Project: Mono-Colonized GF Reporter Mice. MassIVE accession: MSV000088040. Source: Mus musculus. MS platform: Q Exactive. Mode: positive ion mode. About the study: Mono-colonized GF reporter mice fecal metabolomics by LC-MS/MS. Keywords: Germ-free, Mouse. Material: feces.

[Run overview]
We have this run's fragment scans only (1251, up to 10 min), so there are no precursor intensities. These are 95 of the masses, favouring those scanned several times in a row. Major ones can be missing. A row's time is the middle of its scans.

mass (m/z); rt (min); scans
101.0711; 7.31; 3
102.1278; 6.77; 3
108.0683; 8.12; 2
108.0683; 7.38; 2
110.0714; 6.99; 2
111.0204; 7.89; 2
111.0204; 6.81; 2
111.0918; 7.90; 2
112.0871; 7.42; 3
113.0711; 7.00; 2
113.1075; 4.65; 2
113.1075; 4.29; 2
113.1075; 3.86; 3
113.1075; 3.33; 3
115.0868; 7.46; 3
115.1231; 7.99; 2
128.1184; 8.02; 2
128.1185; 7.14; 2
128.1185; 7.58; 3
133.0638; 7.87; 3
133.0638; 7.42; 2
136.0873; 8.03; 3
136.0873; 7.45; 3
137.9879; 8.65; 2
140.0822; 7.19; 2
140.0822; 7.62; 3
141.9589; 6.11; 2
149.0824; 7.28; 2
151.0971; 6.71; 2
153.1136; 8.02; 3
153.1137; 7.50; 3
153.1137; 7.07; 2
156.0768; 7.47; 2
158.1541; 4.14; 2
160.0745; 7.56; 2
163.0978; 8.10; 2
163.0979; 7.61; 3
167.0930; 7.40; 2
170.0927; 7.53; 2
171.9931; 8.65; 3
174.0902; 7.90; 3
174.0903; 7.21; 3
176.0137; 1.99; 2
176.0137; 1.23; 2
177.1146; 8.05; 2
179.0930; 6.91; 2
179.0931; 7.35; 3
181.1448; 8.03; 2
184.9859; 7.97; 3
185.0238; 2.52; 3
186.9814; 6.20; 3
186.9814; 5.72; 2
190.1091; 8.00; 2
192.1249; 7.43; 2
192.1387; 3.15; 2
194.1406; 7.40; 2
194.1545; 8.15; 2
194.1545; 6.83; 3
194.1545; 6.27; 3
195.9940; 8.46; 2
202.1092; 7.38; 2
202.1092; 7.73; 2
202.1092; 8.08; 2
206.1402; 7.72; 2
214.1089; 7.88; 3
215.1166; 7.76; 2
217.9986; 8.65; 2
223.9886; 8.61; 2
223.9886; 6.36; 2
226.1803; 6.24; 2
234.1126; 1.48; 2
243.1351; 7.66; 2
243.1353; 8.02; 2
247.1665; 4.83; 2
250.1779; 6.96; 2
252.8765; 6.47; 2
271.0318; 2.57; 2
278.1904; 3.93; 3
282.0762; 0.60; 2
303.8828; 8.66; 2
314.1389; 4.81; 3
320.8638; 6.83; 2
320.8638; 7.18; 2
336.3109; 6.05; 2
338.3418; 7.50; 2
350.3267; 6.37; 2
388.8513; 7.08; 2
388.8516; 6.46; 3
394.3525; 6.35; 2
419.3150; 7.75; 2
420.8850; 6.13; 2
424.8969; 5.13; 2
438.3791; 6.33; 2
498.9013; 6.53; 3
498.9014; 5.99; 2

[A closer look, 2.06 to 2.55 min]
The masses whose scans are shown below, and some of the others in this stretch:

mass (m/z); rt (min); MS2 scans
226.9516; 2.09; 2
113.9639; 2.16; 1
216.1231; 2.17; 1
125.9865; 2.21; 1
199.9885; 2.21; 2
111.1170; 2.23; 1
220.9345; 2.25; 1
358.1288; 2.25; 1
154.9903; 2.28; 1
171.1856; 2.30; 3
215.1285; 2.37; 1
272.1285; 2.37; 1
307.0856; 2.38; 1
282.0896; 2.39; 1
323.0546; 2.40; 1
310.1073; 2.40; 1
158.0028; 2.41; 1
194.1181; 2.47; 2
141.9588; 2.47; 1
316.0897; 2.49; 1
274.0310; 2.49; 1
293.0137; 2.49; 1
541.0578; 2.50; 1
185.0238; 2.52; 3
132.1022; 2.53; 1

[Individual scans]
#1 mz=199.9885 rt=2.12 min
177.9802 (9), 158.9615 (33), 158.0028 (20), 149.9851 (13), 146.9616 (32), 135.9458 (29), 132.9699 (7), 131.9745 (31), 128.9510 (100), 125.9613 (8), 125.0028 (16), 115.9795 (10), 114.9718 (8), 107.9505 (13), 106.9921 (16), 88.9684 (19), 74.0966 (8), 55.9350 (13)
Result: Likely inorganic or metal-containing ion. Estimated probability 0.80.

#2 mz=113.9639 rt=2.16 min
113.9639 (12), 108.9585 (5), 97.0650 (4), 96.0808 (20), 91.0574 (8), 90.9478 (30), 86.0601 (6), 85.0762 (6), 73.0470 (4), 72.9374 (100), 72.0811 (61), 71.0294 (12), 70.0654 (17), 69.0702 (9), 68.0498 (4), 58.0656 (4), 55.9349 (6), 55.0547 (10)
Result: Likely iron adduct ion: FeC2H4NO+. This scan alone may not settle the call. Estimated probability 0.95.

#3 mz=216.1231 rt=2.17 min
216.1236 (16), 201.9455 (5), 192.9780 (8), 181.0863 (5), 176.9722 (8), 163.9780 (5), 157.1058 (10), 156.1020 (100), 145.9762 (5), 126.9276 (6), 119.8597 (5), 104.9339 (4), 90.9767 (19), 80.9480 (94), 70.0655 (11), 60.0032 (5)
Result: Ion formula probably C10H18NO4+. This ion alone may not settle the call.

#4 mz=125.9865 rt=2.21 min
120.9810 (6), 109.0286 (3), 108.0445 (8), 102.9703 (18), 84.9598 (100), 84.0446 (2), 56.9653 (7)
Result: Likely calcium adduct ion: CaC3H4NO2+. Estimated probability 0.65.

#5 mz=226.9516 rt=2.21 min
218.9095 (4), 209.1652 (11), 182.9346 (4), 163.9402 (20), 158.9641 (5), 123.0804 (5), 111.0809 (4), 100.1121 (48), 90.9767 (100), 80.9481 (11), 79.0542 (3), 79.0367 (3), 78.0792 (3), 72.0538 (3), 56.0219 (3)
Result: Likely salt cluster ion. Estimated probability 0.80.

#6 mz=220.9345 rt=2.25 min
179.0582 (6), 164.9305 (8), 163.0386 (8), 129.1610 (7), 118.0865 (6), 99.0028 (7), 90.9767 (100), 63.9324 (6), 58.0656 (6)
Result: Formula: undetermined. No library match.

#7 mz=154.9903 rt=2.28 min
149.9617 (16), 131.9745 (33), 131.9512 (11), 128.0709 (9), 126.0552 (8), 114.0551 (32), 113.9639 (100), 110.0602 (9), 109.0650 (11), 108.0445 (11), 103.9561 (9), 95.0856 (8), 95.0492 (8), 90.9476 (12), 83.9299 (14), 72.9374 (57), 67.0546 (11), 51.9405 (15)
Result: Likely iron adduct ion: FeC4H7N2O+. Estimated probability 0.97.

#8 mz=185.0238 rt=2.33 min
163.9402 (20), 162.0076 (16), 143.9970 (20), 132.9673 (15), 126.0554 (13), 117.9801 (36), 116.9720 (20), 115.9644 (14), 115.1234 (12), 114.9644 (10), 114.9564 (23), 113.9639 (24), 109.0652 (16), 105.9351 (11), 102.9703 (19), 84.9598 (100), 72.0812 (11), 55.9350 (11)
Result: Likely inorganic or metal-containing ion. Estimated probability 0.80.

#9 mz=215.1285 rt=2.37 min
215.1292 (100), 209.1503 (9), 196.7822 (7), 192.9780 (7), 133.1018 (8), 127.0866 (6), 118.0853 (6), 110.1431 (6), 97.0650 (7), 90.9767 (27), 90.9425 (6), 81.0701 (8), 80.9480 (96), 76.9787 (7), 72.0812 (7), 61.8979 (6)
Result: Ion formula probably C11H19O4+. This scan alone may not settle the call. Some main peaks are unassigned, so the spectrum may be mixed.

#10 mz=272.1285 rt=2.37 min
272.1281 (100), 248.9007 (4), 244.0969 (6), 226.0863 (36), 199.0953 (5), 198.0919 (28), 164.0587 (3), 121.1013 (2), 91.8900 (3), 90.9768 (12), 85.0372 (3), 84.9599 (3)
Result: Likely formula C16H17NO3 ([M+H]+, ion C16H18NO3+). Estimated probability 0.76.
Peak assignments: m/z 121.1013 C9H13+; m/z 198.0919 C13H12NO+ (C3H6O2 lost); m/z 226.0863 C14H12NO2+ (C2H6O lost); m/z 244.0969 C14H14NO3+ (C2H4 lost); m/z 272.1281 precursor

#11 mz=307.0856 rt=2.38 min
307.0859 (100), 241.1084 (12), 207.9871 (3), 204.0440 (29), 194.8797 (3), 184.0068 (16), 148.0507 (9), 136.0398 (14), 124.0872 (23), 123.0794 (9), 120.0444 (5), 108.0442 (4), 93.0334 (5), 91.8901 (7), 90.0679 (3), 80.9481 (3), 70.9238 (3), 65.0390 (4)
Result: [M+H]+ of C13H14N4O3S, probably Cc1cc(C)nc(NS(=O)(=O)c2ccc(NC=O)cc2)n1. Estimated probability 0.72. Likely class: Benzene and substituted derivatives.
Peak assignments: m/z 65.0390 C5H5+; m/z 93.0334 C6H5O+; m/z 108.0442 C6H6NO+; m/z 120.0444 C7H6NO+ (piece *c1ccc(NC=O)cc1); m/z 123.0794 C6H9N3+•; m/z 124.0872 C6H10N3+ (piece *Nc1nc(C)cc(C)n1); m/z 136.0398 C7H6NO2+; m/z 148.0507 C7H6N3O+; m/z 184.0068 C7H6NO3S+ (piece *S(=O)(=O)c1ccc(NC=O)cc1); m/z 204.0440 C6H10N3O3S+; m/z 241.1084 C13H13N4O+ (H2O2S lost); m/z 307.0859 precursor
Possible structures for C13H14N4O3S [M+H]+ (probability): Cc1cc(C)nc(NS(=O)(=O)c2ccc(NC=O)cc2)n1 (0.72); none of these (0.28)

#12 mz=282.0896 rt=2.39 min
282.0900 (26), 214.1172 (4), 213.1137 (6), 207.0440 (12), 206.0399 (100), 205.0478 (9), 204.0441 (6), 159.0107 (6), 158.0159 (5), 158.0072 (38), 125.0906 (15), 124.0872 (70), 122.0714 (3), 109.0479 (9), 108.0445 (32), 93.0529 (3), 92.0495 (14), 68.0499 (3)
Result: Small ions: 124.0872 C6H10N3+, 108.0445 C6H6NO+, 92.0495 C6H6N+. Formula: undetermined. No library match.

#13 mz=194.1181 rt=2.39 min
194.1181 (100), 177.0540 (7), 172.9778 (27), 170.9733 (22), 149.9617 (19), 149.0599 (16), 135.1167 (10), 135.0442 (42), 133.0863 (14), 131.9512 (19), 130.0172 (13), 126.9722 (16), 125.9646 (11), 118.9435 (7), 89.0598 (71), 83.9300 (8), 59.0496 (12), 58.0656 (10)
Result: Ion formula probably C11H16NO2+. This scan alone may not settle the call.

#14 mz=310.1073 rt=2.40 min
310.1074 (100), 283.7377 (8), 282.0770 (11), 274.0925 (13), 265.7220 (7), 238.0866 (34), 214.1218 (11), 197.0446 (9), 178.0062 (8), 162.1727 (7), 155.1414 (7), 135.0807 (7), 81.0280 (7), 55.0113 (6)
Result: Ion formula probably C18H16NO4+.

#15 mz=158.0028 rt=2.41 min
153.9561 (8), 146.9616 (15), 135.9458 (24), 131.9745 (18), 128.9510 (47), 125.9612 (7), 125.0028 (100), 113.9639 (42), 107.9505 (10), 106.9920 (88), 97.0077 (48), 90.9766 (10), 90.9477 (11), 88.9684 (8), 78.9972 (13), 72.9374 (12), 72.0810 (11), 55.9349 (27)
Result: Likely iron adduct ion: FeC5H10O2+. This scan alone may not settle the call. Estimated probability 0.95.

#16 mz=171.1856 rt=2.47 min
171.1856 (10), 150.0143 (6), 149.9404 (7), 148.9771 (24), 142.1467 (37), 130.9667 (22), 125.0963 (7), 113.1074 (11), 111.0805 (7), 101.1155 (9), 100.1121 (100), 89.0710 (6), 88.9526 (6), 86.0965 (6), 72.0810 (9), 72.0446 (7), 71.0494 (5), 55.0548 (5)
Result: Likely formula C10H22N2 ([M+H]+, ion C10H23N2+). Estimated probability 0.87.
Peak assignments: m/z 55.0548 C4H7+; m/z 72.0810 C4H10N+ (C6H13N lost); m/z 86.0965 C5H12N+ (C5H11N lost); m/z 100.1121 C6H14N+ (C4H9N lost); m/z 113.1074 C6H13N2+ (C4H10 lost); m/z 171.1856 precursor
Possible structures for C10H22N2 [M+H]+ (probability): N,N,N',N'-tetraethylethene-1,2-diamine, CCN(C=CN(CC)CC)CC (0.17); none of these (0.83)

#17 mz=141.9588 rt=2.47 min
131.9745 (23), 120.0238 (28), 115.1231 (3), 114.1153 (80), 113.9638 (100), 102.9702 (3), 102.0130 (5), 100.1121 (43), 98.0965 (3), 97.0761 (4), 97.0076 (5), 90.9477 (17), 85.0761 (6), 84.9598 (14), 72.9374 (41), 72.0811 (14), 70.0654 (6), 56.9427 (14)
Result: Likely inorganic or metal-containing ion. Estimated probability 0.80.

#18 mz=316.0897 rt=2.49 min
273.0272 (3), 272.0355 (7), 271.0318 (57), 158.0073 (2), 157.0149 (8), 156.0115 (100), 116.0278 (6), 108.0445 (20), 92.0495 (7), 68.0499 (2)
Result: Mass differences fit C2H7N to 271.0318. Small ions: 108.0445 C6H6NO+, 92.0495 C6H6N+. Formula: undetermined. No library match.

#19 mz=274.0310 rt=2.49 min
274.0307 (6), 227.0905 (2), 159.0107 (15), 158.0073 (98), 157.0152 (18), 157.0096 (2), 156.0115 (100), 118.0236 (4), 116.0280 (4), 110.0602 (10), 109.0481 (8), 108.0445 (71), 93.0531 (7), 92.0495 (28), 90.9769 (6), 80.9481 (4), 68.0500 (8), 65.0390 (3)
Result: Small ions: 108.0445 C6H6NO+, 92.0495 C6H6N+, 68.0500 C4H6N+. Formula: undetermined. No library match.

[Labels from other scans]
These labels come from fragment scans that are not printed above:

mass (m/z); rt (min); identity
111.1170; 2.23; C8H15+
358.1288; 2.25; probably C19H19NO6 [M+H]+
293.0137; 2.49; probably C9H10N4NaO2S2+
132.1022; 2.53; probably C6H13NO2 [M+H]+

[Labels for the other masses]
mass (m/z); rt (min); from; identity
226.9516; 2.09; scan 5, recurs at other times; probably a salt cluster ion (perhaps background, or a peak's tail)
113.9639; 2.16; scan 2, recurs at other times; probably an iron adduct ion (perhaps background, or a peak's tail)
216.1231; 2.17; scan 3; tentatively C10H18NO4+
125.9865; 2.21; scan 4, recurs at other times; probably a calcium adduct ion (perhaps background, or a peak's tail)
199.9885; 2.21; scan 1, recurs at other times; probably an inorganic or metal-containing ion (perhaps background, or a peak's tail)
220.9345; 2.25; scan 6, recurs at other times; not assigned (perhaps background, or a peak's tail)
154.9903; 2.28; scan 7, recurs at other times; probably an iron adduct ion (perhaps background, or a peak's tail)
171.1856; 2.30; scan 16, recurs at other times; probably C10H22N2 [M+H]+ (perhaps background, or a peak's tail)
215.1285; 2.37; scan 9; tentatively C11H19O4+ (the spectrum may be mixed)
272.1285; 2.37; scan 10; probably C16H17NO3 [M+H]+
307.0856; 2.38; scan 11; likely Cc1cc(C)nc(NS(=O)(=O)c2ccc(NC=O)cc2)n1, C13H14N4O3S [M+H]+
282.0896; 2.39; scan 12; not assigned
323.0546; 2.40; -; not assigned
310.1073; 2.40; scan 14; tentatively C18H16NO4+
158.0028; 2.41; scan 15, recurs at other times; probably an iron adduct ion (perhaps background, or a peak's tail)
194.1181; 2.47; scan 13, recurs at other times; tentatively C11H16NO2+ (perhaps background, or a peak's tail)
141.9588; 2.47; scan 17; probably an inorganic or metal-containing ion
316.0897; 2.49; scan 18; not assigned
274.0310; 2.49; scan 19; not assigned
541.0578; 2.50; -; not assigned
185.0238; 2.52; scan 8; probably an inorganic or metal-containing ion